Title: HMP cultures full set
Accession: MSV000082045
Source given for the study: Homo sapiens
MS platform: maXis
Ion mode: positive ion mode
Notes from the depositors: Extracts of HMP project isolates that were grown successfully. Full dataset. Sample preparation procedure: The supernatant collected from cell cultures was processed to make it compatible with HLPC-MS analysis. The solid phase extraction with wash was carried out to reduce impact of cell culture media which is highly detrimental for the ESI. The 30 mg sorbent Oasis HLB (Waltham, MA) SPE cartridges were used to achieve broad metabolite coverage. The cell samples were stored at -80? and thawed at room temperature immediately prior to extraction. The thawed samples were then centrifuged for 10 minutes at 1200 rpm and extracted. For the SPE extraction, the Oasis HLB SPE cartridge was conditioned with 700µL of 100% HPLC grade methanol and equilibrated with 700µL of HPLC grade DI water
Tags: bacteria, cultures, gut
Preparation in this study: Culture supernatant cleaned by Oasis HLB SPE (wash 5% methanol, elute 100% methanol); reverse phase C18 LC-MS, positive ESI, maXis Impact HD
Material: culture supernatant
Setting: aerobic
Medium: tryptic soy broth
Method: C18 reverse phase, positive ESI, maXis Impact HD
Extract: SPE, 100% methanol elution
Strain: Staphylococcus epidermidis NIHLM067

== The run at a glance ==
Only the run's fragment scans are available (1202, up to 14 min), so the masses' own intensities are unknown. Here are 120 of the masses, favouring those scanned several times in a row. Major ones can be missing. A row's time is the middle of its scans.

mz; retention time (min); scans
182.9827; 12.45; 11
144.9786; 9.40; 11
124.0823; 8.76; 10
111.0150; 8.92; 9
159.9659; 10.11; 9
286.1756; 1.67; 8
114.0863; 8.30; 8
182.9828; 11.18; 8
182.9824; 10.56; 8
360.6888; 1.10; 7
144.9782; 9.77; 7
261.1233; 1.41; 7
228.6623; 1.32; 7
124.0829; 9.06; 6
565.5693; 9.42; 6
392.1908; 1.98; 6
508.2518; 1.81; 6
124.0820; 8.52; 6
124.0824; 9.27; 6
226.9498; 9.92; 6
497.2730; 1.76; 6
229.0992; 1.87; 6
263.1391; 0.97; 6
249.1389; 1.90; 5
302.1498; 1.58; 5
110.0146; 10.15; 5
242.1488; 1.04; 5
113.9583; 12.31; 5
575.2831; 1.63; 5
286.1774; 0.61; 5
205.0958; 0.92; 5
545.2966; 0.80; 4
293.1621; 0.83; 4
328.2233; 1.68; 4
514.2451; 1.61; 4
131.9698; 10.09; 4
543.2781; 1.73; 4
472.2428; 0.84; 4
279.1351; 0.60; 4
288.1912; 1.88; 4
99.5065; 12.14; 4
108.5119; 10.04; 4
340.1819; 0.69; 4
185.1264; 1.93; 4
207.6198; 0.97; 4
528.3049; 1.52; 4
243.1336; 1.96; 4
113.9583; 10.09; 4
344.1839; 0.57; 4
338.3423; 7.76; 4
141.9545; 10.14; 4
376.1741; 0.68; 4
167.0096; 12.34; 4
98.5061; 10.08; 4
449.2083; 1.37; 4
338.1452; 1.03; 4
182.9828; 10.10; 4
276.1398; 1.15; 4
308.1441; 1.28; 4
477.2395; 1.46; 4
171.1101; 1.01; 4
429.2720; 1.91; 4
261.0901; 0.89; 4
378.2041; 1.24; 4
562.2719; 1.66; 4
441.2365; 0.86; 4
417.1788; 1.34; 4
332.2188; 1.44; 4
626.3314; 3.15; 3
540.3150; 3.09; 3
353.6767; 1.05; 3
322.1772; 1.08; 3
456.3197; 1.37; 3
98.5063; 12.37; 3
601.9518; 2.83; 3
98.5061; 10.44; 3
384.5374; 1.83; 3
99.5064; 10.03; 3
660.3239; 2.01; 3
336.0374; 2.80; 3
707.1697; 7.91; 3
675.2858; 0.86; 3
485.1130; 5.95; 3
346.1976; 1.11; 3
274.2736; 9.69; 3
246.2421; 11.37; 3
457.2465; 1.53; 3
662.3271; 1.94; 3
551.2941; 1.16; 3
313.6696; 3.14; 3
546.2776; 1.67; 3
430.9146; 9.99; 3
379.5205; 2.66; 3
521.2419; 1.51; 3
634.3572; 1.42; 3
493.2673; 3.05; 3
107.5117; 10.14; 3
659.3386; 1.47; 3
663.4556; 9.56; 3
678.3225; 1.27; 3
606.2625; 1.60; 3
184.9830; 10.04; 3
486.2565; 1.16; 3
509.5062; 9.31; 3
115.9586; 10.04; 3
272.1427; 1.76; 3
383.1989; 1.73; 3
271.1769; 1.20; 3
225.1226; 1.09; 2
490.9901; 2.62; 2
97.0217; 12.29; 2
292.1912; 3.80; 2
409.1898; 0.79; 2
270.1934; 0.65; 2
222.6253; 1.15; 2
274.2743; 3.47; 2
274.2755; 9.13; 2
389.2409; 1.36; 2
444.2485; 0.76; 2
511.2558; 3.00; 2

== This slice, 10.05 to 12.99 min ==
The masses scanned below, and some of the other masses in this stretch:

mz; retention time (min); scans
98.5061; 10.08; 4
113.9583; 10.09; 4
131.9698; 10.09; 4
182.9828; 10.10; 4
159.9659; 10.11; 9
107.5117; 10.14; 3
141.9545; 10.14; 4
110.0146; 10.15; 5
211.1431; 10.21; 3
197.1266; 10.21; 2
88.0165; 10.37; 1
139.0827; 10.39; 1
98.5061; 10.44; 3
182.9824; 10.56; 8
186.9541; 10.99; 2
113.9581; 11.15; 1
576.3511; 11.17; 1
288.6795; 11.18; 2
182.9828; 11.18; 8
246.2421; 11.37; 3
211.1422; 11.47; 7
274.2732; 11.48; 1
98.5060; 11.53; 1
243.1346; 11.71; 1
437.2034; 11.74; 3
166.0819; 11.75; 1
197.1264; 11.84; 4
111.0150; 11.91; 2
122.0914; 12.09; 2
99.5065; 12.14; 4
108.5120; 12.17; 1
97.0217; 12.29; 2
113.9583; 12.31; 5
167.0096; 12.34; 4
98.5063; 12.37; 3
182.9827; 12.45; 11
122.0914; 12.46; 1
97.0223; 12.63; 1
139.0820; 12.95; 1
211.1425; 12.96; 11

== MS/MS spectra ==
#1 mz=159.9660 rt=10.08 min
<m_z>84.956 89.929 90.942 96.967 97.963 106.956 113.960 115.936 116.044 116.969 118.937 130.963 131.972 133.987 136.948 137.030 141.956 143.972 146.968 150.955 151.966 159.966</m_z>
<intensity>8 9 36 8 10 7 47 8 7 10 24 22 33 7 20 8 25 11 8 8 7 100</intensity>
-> Reads as inorganic or metal-containing ion. A better scan would help confirm this.

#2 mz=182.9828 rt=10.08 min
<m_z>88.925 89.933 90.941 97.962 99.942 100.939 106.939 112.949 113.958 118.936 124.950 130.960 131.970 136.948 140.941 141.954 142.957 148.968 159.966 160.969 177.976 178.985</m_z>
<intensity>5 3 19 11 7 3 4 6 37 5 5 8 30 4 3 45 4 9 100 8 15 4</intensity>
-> Reads as inorganic or metal-containing ion.

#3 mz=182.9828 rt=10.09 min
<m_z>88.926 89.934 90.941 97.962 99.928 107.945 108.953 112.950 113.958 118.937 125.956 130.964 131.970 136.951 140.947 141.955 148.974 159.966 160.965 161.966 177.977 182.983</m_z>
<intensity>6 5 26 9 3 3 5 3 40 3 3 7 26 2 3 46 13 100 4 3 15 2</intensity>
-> Reads as inorganic or metal-containing ion.

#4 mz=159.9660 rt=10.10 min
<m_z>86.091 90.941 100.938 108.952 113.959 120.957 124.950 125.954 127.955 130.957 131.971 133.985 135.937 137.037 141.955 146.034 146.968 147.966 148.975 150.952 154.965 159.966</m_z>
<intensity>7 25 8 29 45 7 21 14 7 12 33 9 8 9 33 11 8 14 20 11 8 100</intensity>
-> Reads as inorganic or metal-containing ion. A better scan would help confirm this.

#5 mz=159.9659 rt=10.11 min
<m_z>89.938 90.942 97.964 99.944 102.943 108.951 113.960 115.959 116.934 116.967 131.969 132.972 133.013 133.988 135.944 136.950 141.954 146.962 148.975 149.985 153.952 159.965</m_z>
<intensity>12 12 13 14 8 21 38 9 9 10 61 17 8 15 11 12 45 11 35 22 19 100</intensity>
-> Precursor loses CH2O2 to 113.960, C2H4O2 to 99.944.

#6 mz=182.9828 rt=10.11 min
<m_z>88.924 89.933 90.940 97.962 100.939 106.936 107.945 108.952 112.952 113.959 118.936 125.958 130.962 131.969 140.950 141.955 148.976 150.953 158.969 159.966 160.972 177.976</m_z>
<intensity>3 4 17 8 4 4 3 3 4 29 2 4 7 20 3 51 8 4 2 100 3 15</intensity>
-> Reads as inorganic or metal-containing ion.

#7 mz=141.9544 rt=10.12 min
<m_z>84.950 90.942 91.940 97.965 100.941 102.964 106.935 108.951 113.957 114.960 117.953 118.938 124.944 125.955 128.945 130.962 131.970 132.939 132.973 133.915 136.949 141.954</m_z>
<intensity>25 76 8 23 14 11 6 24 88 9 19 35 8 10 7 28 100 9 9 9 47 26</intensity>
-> Reads as inorganic or metal-containing ion.

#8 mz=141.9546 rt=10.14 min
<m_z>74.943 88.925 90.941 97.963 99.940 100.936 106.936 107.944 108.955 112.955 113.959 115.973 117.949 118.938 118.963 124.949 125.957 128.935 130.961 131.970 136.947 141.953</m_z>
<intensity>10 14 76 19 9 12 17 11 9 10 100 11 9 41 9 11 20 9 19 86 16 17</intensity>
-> Reads as inorganic or metal-containing ion.

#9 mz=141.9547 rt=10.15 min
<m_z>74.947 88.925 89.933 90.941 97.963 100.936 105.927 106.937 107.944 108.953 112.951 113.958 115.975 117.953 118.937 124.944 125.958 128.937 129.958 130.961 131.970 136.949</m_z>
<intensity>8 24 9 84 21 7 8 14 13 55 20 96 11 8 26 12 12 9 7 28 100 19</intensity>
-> Reads as inorganic or metal-containing ion.

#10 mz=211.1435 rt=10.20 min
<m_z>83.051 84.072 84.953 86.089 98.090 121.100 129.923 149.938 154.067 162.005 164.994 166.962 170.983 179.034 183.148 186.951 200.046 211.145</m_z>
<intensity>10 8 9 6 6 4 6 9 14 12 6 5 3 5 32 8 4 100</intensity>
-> Likely formula C11H18N2O2 ([M+H]+, ion C11H19N2O2+).

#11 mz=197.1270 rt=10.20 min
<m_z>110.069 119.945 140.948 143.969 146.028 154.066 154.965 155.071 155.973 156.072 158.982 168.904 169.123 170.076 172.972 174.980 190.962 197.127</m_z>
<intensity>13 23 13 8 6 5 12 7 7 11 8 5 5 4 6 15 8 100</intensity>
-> Tentative composition C10H17N2O2+. A better scan would help confirm this.

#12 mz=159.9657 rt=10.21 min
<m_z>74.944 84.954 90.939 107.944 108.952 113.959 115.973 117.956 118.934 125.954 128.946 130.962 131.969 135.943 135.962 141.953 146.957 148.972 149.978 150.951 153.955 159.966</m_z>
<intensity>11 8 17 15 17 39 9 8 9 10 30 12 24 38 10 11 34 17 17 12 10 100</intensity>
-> Precursor loses C2H2O to 117.956, CH2O2 to 113.959.

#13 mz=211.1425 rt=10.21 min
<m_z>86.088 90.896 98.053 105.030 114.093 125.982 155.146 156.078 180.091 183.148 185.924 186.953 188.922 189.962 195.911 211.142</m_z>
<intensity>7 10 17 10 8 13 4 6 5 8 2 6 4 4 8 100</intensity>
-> Tentative composition C11H19N2O2+. A better scan would help confirm this.

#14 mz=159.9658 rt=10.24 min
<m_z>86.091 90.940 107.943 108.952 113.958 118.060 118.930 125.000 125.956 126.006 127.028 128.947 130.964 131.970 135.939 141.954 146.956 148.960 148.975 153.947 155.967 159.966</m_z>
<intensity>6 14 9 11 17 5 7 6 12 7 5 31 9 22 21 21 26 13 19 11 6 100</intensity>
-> Reads as inorganic or metal-containing ion. A better scan would help confirm this.

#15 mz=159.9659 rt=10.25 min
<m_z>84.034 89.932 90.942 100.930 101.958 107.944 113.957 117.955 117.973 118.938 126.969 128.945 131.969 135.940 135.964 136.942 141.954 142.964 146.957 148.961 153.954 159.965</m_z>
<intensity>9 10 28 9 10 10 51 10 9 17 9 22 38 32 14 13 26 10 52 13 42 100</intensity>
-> Reads as inorganic or metal-containing ion. A better scan would help confirm this.

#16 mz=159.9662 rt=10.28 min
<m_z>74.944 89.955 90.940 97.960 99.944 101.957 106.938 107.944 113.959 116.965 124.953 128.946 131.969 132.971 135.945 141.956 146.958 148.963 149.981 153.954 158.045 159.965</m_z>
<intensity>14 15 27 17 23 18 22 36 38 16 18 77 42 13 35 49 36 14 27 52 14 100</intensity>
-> Reads as inorganic or metal-containing ion. A better scan would help confirm this.

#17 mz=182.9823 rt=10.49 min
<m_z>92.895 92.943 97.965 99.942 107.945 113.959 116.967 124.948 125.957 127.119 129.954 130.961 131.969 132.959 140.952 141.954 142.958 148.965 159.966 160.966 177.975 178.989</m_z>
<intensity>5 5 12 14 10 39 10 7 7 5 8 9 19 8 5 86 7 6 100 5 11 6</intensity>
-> Reads as inorganic or metal-containing ion.

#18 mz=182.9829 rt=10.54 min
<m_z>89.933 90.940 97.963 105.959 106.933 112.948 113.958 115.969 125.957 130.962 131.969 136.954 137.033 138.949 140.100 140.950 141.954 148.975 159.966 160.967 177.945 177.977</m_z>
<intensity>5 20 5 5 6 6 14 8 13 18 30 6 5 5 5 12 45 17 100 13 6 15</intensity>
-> Reads as inorganic or metal-containing ion.

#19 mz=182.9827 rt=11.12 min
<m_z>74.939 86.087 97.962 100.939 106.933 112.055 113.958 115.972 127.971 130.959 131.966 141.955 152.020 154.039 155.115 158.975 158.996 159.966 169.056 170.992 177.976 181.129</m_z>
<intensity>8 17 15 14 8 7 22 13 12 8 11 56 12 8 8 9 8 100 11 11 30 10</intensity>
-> Reads as inorganic or metal-containing ion. A better scan would help confirm this.

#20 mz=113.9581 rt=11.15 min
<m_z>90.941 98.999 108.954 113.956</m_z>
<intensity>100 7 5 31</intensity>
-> Reads as inorganic or metal-containing ion. A better scan would help confirm this.

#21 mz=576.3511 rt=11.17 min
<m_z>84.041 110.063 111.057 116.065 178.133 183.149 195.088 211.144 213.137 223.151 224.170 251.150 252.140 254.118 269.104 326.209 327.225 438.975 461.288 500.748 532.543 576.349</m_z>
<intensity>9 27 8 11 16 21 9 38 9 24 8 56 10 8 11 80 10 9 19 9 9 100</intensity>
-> Tentative composition C28H46N7O6+.
Ranked candidates for C28H45N7O6 [M+H]+: 16% CC(C)CC(NC(=O)C1CCCN1C(=O)C(CC(C)C)NC(=O)C(N)Cc1cnc[nH]1)C(=O)N1CCCC1C(=O)O; 11% CC(C)CC(N)C(=O)NC(Cc1cnc[nH]1)C(=O)N1CCCC1C(=O)NC(CC(C)C)C(=O)N1CCCC1C(=O)O (in silico); 4% CCC(C)C(NC(=O)C1CCCN1C(=O)C(NC(=O)C(N)Cc1cnc[nH]1)C(C)CC)C(=O)N1CCCC1C(=O)O (in silico); 69% something else
Peak formulas, by exact mass: 178.133 C10H16N3+; 183.149 C10H19N2O+; 211.144 C11H19N2O2+; 213.137 C14H17N2+; 223.151 C6H19N6O3+; 224.170 C7H22N5O3+; 251.150 C12H19N4O2+; 576.349 precursor

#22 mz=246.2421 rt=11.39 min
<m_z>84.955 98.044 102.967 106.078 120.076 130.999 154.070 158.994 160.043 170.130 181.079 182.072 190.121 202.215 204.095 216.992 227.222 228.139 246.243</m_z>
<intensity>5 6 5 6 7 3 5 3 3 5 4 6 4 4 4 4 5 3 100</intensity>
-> The ion is C14H32NO2+. A better scan would help confirm this.

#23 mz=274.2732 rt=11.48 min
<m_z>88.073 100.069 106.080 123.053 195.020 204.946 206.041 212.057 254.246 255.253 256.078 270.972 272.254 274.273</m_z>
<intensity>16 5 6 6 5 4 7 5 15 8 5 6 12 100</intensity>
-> The ion is C16H36NO2+. A better scan would help confirm this.

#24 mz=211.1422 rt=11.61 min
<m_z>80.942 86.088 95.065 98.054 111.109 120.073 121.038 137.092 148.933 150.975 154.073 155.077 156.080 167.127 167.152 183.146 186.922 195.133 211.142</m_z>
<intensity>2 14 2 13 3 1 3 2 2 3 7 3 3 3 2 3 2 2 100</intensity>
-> The ion is C11H19N2O2+. A better scan would help confirm this.

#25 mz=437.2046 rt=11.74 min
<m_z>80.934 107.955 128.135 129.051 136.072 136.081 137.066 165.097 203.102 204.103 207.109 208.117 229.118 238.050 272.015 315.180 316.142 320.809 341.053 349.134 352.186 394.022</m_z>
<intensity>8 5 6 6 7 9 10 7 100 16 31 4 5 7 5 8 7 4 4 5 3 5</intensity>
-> Likely formula C20H28N4O7 ([M+H]+, ion C20H29N4O7+).
Ranked candidates for C20H28N4O7 [M+H]+: 21% CC(N)C(=O)NC(Cc1ccc(O)cc1)C(=O)N1CCCC1C(=O)NC(CO)C(=O)O (in silico); 79% something else
Peak formulas, by exact mass: 136.072 C3H10N3O3+; 165.097 C4H13N4O3+; 203.102 C8H15N2O4+; 207.109 C6H15N4O4+; 229.118 C10H17N2O4+; 238.050 C14H8NO3+

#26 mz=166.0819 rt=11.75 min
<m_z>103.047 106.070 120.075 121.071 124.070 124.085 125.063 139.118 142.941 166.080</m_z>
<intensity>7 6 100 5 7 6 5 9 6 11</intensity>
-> Tentative formulas, best first: C4H12N3O4+ 0.27. Precursor loses CH2O2 to 120.075.

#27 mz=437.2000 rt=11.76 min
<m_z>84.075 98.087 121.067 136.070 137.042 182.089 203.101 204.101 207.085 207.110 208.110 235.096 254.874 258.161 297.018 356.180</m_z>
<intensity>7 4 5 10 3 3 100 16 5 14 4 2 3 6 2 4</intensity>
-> Likely formula C20H28N4O7 ([M+H]+, ion C20H29N4O7+).
Ranked candidates for C20H28N4O7 [M+H]+: 21% CC(N)C(=O)NC(Cc1ccc(O)cc1)C(=O)N1CCCC1C(=O)NC(CO)C(=O)O (in silico); 79% something else
Peak formulas, by exact mass: 203.101 C8H15N2O4+; 207.085 C8H15O6+

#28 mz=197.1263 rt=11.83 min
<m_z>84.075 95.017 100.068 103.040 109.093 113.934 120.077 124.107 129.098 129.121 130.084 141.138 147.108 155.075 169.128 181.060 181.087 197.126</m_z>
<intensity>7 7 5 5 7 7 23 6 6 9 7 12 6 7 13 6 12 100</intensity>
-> Tentative composition C8H18N2NaO2+. A better scan would help confirm this.

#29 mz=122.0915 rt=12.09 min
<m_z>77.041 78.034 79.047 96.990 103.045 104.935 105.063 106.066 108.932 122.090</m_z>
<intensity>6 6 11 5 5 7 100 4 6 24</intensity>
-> Tentative composition C3H12N3O2+. A better scan would help confirm this.

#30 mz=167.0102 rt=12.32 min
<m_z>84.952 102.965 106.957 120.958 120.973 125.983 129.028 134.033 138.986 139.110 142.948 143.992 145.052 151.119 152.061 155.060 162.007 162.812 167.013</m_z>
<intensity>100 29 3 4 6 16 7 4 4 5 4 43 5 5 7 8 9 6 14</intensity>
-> Reads as inorganic or metal-containing ion.

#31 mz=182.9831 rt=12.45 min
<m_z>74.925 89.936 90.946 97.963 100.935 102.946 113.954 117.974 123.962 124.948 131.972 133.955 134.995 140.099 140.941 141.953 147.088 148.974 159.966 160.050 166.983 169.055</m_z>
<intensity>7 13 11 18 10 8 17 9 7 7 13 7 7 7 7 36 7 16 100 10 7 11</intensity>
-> Reads as inorganic or metal-containing ion. A better scan would help confirm this.

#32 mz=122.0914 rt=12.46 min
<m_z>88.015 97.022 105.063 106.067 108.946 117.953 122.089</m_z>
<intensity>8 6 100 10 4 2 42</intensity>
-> Tentative composition C3H12N3O2+. A better scan would help confirm this.

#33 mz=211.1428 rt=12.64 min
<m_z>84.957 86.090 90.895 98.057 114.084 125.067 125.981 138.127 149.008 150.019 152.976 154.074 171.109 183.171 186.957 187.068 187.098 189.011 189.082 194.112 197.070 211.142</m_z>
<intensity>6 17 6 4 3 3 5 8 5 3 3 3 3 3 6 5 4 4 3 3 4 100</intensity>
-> Tentative composition C11H19N2O2+. A better scan would help confirm this.

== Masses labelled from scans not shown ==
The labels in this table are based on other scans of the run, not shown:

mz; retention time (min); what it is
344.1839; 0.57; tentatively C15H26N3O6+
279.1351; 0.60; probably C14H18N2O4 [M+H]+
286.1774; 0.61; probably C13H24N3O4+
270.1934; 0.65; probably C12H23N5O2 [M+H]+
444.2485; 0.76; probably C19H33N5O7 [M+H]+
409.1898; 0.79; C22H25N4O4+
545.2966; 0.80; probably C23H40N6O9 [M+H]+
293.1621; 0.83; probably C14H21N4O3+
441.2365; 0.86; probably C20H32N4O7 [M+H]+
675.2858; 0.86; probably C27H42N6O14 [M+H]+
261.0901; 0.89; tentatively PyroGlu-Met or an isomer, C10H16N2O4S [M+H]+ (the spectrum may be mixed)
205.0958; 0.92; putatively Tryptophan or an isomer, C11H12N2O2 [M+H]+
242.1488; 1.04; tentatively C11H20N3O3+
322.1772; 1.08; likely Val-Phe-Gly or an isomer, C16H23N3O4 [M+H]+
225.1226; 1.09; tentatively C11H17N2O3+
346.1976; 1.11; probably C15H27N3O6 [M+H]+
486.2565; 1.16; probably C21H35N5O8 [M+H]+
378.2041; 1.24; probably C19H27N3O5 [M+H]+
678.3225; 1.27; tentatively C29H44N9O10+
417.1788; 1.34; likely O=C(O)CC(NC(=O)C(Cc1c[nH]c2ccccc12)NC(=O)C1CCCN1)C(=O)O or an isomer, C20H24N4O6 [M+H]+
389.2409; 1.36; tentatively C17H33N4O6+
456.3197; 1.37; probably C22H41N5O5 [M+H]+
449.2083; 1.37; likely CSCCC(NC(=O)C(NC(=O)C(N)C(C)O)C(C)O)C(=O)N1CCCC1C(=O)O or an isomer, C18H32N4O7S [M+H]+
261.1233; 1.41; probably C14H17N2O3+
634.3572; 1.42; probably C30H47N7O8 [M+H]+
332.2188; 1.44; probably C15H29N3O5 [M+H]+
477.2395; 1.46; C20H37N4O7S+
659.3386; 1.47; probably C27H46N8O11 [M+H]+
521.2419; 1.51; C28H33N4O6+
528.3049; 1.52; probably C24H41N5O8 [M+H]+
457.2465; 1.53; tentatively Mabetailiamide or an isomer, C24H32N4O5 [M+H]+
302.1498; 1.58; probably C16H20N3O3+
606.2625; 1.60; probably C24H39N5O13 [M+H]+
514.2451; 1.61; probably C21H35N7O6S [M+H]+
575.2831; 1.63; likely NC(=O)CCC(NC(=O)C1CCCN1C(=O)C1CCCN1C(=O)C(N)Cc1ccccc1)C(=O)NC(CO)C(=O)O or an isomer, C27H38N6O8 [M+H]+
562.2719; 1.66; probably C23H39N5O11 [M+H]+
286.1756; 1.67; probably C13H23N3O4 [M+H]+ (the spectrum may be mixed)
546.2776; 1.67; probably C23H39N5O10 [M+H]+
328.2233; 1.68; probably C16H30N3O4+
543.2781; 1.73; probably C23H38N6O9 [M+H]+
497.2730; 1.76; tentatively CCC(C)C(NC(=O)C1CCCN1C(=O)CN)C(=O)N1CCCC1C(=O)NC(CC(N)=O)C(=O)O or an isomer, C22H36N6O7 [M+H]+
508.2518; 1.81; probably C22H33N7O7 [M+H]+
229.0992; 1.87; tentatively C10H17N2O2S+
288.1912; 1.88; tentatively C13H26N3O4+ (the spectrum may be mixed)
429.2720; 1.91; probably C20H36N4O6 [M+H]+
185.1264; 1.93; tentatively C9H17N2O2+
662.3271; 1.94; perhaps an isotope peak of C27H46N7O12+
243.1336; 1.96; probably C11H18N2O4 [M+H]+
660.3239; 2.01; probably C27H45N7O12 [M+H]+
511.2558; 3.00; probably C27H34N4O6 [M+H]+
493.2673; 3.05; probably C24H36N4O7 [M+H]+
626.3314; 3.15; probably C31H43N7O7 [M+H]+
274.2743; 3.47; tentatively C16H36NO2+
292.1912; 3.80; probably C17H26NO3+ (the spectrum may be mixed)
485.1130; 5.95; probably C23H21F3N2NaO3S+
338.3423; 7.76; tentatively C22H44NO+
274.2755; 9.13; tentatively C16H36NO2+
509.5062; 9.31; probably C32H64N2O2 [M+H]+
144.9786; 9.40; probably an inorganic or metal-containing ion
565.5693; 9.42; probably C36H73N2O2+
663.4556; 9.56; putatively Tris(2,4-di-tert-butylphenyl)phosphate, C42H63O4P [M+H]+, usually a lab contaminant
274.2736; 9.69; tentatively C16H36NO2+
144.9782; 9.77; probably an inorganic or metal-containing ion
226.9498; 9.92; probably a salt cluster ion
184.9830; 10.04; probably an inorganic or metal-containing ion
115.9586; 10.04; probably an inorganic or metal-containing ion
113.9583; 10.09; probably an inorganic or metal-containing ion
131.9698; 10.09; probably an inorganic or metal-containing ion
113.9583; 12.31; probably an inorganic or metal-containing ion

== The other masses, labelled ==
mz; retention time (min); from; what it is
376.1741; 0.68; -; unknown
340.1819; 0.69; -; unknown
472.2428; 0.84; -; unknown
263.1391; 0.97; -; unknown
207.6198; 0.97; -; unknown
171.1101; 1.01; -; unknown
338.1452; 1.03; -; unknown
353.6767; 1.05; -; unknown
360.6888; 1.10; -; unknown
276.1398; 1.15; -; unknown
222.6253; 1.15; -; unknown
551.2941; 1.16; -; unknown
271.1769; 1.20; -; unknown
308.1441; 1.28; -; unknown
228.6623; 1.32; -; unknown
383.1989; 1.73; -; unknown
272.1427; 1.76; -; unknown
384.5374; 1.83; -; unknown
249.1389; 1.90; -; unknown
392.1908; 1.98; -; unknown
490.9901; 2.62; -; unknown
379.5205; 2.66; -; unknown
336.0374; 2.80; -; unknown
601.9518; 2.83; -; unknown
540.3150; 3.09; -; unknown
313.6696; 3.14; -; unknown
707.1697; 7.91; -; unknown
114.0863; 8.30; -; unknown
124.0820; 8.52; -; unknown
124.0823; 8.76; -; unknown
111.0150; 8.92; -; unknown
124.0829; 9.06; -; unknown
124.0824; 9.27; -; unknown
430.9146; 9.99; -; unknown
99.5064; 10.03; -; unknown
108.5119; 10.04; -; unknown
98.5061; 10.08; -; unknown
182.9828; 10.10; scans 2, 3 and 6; probably an inorganic or metal-containing ion
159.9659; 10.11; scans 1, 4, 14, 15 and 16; probably an inorganic or metal-containing ion
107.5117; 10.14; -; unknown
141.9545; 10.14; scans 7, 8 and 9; probably an inorganic or metal-containing ion
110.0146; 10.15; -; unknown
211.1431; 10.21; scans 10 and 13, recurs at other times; probably C11H18N2O2 [M+H]+ (perhaps background, or a peak's tail)
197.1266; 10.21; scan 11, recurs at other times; tentatively C10H17N2O2+ (perhaps background, or a peak's tail)
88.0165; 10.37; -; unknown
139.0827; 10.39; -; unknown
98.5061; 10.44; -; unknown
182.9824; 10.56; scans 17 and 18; probably an inorganic or metal-containing ion
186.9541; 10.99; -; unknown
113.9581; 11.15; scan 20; probably an inorganic or metal-containing ion
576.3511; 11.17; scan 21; tentatively C28H46N7O6+
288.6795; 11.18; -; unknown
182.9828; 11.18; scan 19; probably an inorganic or metal-containing ion
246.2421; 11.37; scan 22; probably C14H32NO2+
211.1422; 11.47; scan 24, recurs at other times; probably C11H19N2O2+ (perhaps background, or a peak's tail)
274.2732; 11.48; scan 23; probably C16H36NO2+
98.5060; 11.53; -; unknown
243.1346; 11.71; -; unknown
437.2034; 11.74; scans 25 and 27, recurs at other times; probably C20H28N4O7 [M+H]+ (perhaps background, or a peak's tail)
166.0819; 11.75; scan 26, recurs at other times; unknown (perhaps background, or a peak's tail)
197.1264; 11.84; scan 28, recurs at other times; tentatively C8H18N2NaO2+ (perhaps background, or a peak's tail)
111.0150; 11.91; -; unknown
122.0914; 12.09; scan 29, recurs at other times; tentatively C3H12N3O2+ (perhaps background, or a peak's tail)
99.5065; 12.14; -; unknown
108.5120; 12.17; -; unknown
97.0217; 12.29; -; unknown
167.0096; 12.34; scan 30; probably an inorganic or metal-containing ion
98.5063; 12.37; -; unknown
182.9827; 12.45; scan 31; probably an inorganic or metal-containing ion
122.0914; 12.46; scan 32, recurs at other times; tentatively C3H12N3O2+ (perhaps background, or a peak's tail)
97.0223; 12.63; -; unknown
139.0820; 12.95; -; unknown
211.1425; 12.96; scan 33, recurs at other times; tentatively C11H19N2O2+ (perhaps background, or a peak's tail)